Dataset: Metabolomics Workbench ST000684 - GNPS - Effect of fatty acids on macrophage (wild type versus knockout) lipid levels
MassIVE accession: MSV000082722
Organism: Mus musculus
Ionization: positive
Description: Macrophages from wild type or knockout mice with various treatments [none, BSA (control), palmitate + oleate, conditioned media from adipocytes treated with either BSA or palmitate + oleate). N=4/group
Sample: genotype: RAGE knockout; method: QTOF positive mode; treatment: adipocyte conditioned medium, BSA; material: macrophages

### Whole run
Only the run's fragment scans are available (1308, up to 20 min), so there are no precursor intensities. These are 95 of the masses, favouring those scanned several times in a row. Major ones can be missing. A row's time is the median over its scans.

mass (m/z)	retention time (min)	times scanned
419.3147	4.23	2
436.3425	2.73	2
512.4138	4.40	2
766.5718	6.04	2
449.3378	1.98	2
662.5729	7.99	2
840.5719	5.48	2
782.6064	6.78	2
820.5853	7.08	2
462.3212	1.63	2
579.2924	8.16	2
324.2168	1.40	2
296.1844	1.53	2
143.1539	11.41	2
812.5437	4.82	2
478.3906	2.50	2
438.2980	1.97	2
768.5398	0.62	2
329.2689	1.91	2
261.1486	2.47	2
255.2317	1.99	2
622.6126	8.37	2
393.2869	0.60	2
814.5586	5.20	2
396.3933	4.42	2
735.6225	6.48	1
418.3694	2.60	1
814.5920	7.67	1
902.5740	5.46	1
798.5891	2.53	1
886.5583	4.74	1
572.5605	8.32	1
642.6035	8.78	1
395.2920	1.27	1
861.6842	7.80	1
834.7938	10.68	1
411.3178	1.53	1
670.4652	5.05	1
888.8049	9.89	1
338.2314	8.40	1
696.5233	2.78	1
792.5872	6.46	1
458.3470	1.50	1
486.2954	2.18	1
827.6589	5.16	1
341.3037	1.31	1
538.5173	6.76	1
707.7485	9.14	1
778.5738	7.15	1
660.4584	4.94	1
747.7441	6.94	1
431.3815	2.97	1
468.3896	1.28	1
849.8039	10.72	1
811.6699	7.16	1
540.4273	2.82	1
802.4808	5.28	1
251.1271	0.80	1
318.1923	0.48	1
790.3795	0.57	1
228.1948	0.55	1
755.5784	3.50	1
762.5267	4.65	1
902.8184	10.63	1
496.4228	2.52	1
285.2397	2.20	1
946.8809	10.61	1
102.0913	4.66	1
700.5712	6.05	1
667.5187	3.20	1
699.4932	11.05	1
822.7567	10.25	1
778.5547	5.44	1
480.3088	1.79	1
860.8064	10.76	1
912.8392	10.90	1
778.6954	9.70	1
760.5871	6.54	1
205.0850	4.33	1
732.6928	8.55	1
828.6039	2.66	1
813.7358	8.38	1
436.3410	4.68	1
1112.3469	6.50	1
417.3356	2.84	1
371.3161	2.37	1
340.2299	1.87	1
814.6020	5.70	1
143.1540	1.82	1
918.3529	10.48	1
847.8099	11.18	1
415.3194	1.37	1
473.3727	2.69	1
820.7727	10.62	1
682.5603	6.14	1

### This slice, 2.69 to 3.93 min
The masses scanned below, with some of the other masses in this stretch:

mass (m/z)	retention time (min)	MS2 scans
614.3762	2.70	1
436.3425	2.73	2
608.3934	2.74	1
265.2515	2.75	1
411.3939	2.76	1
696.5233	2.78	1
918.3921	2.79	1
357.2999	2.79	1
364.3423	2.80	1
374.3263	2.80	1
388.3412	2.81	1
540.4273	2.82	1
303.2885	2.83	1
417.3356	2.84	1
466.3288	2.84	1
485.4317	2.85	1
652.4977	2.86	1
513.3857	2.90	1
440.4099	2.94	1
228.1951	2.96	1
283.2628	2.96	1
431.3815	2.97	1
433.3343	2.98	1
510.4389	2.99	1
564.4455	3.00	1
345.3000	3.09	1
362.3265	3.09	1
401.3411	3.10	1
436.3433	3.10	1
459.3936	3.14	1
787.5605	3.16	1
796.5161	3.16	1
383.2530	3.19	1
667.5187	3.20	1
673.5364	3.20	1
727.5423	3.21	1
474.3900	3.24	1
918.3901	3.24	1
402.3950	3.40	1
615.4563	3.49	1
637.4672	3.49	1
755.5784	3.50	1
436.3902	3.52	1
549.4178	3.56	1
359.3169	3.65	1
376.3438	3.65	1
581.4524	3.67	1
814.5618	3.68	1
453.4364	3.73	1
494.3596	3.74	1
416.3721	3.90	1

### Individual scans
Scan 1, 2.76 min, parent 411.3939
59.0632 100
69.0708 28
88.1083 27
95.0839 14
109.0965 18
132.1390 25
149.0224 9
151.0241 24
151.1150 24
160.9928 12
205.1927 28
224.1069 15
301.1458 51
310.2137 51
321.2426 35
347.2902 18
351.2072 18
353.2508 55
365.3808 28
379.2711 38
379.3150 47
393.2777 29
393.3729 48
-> Low-mass fragments fit 132.1390 C7H18NO+, 69.0708 C5H9+. No confident formula. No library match.

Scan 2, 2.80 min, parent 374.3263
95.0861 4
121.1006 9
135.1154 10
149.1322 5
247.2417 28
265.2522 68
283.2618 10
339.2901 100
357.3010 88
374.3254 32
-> Lipid MG 18:1 (C21H40O4, [M+NH4]+); chains and positions are not fixed. Estimated probability 0.91.
Peak formulas, by exact mass:
  95.0861: C7H11+
  121.1006: C9H13+
  149.1322: C11H17+
  247.2417: C18H31+
  265.2522: C18H33O+
  283.2618: C18H35O2+
  339.2901: C21H39O3+
  357.3010: C21H41O4+
  374.3254: precursor

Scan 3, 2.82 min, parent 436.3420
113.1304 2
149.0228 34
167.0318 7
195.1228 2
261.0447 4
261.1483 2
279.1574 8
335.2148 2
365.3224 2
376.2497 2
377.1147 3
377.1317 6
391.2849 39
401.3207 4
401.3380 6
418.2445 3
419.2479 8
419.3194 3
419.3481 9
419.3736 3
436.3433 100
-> Tentative composition C26H46NO4+. Estimated probability 0.90.
Peak formulas, by exact mass:
  149.0228: C8H5O3+
  279.1574: C16H23O4+
  391.2849: C24H39O4+
  436.3433: precursor
Ranked candidates for C26H42O4 [M+NH4]+:
  Dinonyl phthalate, CCCCCCCCCOC(=O)c1ccccc1C(=O)OCCCCCCCCC: 0.16
  2-octadecoxycarbonylbenzoic acid, CCCCCCCCCCCCCCCCCCOC(=O)c1ccccc1C(=O)O: 0.16
  Octyl decyl phthalate, CCCCCCCCCCOC(=O)c1ccccc1C(=O)OCCCCCCCC: 0.06
  1-O-heptyl 2-O-undecyl benzene-1,2-dicarboxylate, CCCCCCCCCCCOC(=O)c1ccccc1C(=O)OCCCCCCC: 0.05
  2-(11-methylheptadecoxycarbonyl)benzoic acid, CCCCCCC(C)CCCCCCCCCCOC(=O)c1ccccc1C(=O)O: 0.05
  something else: 0.52

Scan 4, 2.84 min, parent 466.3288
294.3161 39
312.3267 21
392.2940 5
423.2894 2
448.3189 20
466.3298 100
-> Ion C23H49NO6P+, likely [M+H]+ of C23H48NO6P; structure open. Estimated probability 0.98.
Peak formulas, by exact mass:
  294.3161: C20H40N+
  312.3267: C20H42NO+
  392.2940: C20H43NO4P+
  448.3189: C23H47NO5P+
  466.3298: precursor

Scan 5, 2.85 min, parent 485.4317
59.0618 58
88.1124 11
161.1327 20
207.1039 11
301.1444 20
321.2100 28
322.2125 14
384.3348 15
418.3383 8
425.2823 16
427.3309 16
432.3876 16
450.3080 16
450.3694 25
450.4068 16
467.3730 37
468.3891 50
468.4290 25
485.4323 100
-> Low-mass fragments fit 161.1327 C12H17+, 88.1124 C5H14N+. No confident formula. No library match.

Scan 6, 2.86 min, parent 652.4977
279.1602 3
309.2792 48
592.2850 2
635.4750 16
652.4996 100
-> Ion C34H70NO10+, likely [M+NH4]+ of C34H66O10; structure open. Estimated probability 0.97.
Peak formulas, by exact mass:
  279.1602: C16H23O4+
  309.2792: C20H37O2+
  635.4750: C34H67O10+
  652.4996: precursor
Ranked candidates for C34H66O10 [M+NH4]+:
  CCCCCCCCC=CCCCCCCCC(=O)OCCOCCOCCOCCOCCOCCOCCOCCO: 0.46
  something else: 0.54

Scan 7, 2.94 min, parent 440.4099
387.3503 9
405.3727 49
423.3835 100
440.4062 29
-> Ion C27H54NO3+, likely [M+NH4]+ of C27H50O3; structure open. Estimated probability 0.93.
Peak formulas, by exact mass:
  405.3727: C27H49O2+
  423.3835: C27H51O3+
  440.4062: precursor
Ranked candidates for C27H50O3 [M+NH4]+:
  3-docosylidene-5-(hydroxymethyl)oxolan-2-one, CCCCCCCCCCCCCCCCCCCCCC=C1CC(CO)OC1=O: 0.05
  CCCCCCCCC=CCCCCCCCCCCCCC1C(=O)OC(C)C1O (in silico): 0.04
  24-(oxetan-3-ylidene)tetracosanoic acid, O=C(O)CCCCCCCCCCCCCCCCCCCCCCC=C1COC1: 0.03
  O=C1CCCCCCCCCCCCCCCCCCCCCC(=O)OCCCC1 (in silico): 0.03
  something else: 0.85

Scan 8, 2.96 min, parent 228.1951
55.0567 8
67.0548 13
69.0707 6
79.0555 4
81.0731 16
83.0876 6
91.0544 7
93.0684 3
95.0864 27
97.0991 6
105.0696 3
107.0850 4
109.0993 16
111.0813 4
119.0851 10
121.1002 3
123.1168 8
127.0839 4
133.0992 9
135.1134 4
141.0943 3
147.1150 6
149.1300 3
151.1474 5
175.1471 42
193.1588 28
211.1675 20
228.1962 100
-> The ion is C13H26NO2+. Estimated probability 1.00.
Peak formulas, by exact mass:
  67.0548: C5H7+
  69.0707: C5H9+
  91.0544: C7H7+
  95.0864: C7H11+
  105.0696: C8H9+
  107.0850: C8H11+
  111.0813: C7H11O+
  119.0851: C9H11+
  121.1002: C9H13+
  123.1168: C9H15+
  151.1474: C11H19+
  175.1471: C13H19+
  193.1588: C13H21O+
  211.1675: C13H23O2+
  228.1962: precursor

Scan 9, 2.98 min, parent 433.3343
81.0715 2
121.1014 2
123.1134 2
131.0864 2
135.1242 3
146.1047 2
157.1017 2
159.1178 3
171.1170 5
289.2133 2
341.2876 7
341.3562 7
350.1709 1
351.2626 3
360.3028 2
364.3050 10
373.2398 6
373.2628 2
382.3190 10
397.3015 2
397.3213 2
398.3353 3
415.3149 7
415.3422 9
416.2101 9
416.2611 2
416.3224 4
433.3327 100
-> Tentative composition C27H45O4+. The call may need more than this one scan.

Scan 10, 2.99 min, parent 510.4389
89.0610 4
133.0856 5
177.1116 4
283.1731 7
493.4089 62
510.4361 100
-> Ion C27H60NO7+, likely [M+NH4]+ of C27H56O7; structure open. Estimated probability 0.96. Class: Organooxygen compounds.
Peak formulas, by exact mass:
  283.1731: C12H27O7+
  493.4089: C27H57O7+
  510.4361: precursor
Ranked candidates for C27H56O7 [M+NH4]+:
  CCCCCCCCCCCCCCCOCCOCCOCCOCCOCCOCCO: 0.51
  something else: 0.49

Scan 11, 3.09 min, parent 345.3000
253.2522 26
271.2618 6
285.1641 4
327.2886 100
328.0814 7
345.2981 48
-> The ion is C20H41O4+. Estimated probability 1.00.
Peak formulas, by exact mass:
  253.2522: C17H33O+
  271.2618: C17H35O2+
  327.2886: C20H39O3+
  345.2981: precursor

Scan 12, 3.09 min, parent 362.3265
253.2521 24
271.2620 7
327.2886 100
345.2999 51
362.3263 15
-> Likely the lipid MG 17:0 (C20H40O4, [M+NH4]+). Estimated probability 0.83.
Peak formulas, by exact mass:
  253.2521: C17H33O+
  271.2620: C17H35O2+
  327.2886: C20H39O3+
  345.2999: C20H41O4+
  362.3263: precursor

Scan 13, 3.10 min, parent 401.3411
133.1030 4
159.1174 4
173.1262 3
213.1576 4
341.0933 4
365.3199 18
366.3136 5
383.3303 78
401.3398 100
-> Ion C27H45O2+, likely [M+H]+ of C27H44O2; structure open. Estimated probability 0.97. Class: Steroids and steroid derivatives.
Peak formulas, by exact mass:
  159.1174: C12H15+
  365.3199: C27H41+
  383.3303: C27H43O+
  401.3398: precursor
Ranked candidates for C27H44O2 [M+H]+:
  alfacalcidol, C=C1C(=CC=C2CCCC3(C)C2CCC3C(C)CCCC(C)C)CC(O)CC1O: 0.35
  cholesta-5,7-dien-3beta,25-diol, CC(CCCC(C)(C)O)C1CCC2C3=CC=C4CC(O)CCC4(C)C3CCC21C: 0.11
  cholesta-5,7-dien-3beta,24S-diol, CC(C)C(O)CCC(C)C1CCC2C3=CC=C4CC(O)CCC4(C)C3CCC21C: 0.05
  Cholesta-5,7-diene-1,3-diol, CC(C)CCCC(C)C1CCC2C3=CC=C4CC(O)CC(O)C4(C)C3CCC21C: 0.05
  something else: 0.44

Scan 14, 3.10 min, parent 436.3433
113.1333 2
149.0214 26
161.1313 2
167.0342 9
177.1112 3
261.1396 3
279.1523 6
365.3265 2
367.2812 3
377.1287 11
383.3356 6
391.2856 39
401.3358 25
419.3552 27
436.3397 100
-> Tentative composition C26H46NO4+. The call may need more than this one scan.

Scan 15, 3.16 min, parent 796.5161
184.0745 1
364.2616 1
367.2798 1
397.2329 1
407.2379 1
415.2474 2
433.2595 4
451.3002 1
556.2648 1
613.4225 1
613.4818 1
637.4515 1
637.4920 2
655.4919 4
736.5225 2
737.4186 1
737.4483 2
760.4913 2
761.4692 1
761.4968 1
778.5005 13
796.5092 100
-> Precursor loses H2O to 778.5005, 2 H2O to 760.4913. No confident formula. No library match.

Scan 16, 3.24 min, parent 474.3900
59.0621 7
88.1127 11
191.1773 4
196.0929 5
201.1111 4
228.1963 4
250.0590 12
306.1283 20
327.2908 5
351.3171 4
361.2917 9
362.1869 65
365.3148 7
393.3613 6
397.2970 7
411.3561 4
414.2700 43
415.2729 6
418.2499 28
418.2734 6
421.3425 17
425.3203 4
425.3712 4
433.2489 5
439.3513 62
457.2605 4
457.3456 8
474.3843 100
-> Precursor loses H2O + NH3 to 439.3513. Low-mass fragments fit 88.1127 C5H14N+. No confident formula. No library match.

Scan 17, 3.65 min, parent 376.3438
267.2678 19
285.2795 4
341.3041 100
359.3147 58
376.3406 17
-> Ion C21H46NO4+, likely [M+NH4]+ of C21H42O4; structure open. Estimated probability 1.00. Class: Glycerolipids.
Peak formulas, by exact mass:
  267.2678: C18H35O+
  285.2795: C18H37O2+
  341.3041: C21H41O3+
  359.3147: C21H43O4+
  376.3406: precursor

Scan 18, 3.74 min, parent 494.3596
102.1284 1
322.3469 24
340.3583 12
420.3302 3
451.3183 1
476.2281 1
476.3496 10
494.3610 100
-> Lipid LPE O-20:1 (C25H52NO6P, [M+H]+); chains and positions are not fixed. Estimated probability 0.91.
Peak formulas, by exact mass:
  102.1284: C6H16N+
  322.3469: C22H44N+
  340.3583: C22H46NO+
  451.3183: C23H48O6P+
  476.3496: C25H51NO5P+
  494.3610: precursor

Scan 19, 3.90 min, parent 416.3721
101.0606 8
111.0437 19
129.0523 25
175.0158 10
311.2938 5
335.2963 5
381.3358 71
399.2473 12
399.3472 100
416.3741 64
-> Ion C24H50NO4+, likely [M+NH4]+ of C24H46O4; structure open. Estimated probability 0.97.
Peak formulas, by exact mass:
  101.0606: C5H9O2+
  111.0437: C6H7O2+
  311.2938: C20H39O2+
  381.3358: C24H45O3+
  399.3472: C24H47O4+
  416.3741: precursor

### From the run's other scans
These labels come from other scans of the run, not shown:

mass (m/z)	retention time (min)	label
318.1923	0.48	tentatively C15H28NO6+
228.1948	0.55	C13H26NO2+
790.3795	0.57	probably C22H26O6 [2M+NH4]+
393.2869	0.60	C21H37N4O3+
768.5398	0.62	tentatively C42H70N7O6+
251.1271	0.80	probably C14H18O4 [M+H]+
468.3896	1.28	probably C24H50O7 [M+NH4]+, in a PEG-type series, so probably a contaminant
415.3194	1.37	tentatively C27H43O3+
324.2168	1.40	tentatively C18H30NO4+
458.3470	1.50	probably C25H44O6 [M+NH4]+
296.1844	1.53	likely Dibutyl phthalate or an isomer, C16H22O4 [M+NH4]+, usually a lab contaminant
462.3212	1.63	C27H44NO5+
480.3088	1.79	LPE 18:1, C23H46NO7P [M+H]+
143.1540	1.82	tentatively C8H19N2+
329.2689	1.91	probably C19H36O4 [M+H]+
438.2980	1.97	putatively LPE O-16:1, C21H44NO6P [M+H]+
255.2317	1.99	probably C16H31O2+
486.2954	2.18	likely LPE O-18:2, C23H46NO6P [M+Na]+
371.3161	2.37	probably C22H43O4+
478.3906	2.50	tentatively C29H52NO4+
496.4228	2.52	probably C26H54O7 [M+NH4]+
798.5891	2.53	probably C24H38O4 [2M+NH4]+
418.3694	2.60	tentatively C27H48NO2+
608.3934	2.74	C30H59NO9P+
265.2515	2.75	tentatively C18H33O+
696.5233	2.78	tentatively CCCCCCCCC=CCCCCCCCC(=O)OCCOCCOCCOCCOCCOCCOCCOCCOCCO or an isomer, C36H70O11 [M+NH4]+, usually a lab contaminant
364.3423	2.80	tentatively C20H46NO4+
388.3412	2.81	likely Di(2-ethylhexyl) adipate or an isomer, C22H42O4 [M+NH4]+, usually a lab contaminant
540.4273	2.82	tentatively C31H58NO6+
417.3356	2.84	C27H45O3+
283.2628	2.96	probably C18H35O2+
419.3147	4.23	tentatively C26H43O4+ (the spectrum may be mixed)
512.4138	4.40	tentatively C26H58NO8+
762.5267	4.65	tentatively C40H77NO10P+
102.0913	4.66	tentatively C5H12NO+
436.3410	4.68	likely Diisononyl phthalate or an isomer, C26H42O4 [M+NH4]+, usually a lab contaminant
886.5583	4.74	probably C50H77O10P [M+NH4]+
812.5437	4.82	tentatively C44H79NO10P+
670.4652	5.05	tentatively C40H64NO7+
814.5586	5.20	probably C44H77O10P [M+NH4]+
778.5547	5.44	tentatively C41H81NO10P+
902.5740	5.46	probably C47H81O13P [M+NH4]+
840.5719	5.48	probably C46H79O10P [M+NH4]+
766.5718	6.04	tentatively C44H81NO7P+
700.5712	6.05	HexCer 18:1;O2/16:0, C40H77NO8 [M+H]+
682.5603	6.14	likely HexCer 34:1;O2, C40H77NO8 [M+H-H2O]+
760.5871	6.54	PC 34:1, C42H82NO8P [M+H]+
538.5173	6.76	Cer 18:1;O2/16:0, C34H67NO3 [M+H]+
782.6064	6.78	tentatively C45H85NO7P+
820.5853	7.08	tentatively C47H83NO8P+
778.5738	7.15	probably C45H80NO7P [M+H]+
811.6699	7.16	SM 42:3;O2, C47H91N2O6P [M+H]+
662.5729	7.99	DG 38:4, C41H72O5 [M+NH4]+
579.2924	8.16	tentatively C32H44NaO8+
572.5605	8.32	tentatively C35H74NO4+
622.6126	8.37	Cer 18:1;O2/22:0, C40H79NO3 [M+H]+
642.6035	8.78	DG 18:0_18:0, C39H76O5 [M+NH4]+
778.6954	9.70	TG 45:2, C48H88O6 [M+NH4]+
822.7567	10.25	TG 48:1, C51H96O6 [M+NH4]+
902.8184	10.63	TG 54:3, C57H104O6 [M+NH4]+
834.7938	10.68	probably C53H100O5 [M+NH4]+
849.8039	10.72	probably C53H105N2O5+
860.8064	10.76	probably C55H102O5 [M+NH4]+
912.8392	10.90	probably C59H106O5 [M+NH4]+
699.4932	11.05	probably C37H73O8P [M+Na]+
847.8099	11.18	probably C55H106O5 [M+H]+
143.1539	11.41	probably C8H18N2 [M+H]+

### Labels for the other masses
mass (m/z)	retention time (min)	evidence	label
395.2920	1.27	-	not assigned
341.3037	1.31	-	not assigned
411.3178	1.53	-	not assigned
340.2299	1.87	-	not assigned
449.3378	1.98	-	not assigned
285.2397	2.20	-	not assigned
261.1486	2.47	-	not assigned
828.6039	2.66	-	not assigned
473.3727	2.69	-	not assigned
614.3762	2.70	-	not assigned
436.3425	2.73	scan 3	tentatively C26H46NO4+
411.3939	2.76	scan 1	not assigned
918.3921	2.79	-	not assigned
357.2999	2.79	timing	probably [M+H]+ of the molecule that gives 374.3263 (MG 18:1)
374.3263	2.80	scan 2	MG 18:1, C21H40O4 [M+NH4]+
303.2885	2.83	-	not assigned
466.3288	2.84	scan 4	probably C23H48NO6P [M+H]+
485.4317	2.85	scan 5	not assigned
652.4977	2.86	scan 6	probably C34H66O10 [M+NH4]+
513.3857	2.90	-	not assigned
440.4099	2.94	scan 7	probably C27H50O3 [M+NH4]+
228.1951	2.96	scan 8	C13H26NO2+
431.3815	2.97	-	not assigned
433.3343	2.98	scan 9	tentatively C27H45O4+
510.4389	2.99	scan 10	probably C27H56O7 [M+NH4]+
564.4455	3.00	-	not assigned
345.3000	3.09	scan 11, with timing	probably [M+H]+ of the molecule that gives 362.3265 (likely MG 17:0)
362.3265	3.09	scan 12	likely MG 17:0, C20H40O4 [M+NH4]+
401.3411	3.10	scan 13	probably C27H44O2 [M+H]+
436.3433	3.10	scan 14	tentatively C26H46NO4+
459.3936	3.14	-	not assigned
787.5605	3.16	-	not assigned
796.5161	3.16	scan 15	not assigned
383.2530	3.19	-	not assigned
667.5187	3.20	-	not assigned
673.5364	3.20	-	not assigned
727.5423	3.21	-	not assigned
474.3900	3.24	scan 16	not assigned
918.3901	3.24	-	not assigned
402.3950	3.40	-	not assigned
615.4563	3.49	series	probably a PEG-type polymer or detergent, in a series 44.026 Da apart in neutral mass
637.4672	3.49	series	probably a PEG-type polymer or detergent, in a series 44.026 Da apart in neutral mass
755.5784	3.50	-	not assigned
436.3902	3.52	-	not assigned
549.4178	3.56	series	probably a PEG-type polymer or detergent, in a series 44.026 Da apart in neutral mass
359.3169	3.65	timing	probably [M+H]+ of the molecule that gives 376.3438 (C21H42O4)
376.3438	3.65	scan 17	probably C21H42O4 [M+NH4]+
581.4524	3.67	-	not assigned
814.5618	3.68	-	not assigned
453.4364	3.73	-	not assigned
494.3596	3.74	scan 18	LPE O-20:1, C25H52NO6P [M+H]+
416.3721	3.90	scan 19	probably C24H46O4 [M+NH4]+
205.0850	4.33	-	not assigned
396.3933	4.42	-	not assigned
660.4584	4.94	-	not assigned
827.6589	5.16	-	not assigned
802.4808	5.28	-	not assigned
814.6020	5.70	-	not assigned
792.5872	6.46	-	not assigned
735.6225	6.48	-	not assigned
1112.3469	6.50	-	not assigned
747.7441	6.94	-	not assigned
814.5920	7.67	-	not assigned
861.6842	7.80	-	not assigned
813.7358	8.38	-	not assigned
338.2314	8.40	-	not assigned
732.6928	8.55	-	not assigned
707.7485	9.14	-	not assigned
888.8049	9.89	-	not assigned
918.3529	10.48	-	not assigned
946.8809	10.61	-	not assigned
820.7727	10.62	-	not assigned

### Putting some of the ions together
- At 2.80 min, 2 masses probably come from one molecule, MG 18:1 (C21H40O4): 374.3263 [M+NH4]+ and 357.2999 [M+H]+.
- At 3.09 min, 2 masses probably come from one molecule, likely MG 17:0 (C20H40O4): 362.3265 [M+NH4]+ and 345.3000 [M+H]+.
- At 3.65 min, 2 masses probably come from one molecule, C21H42O4: 376.3438 [M+NH4]+ and 359.3169 [M+H]+.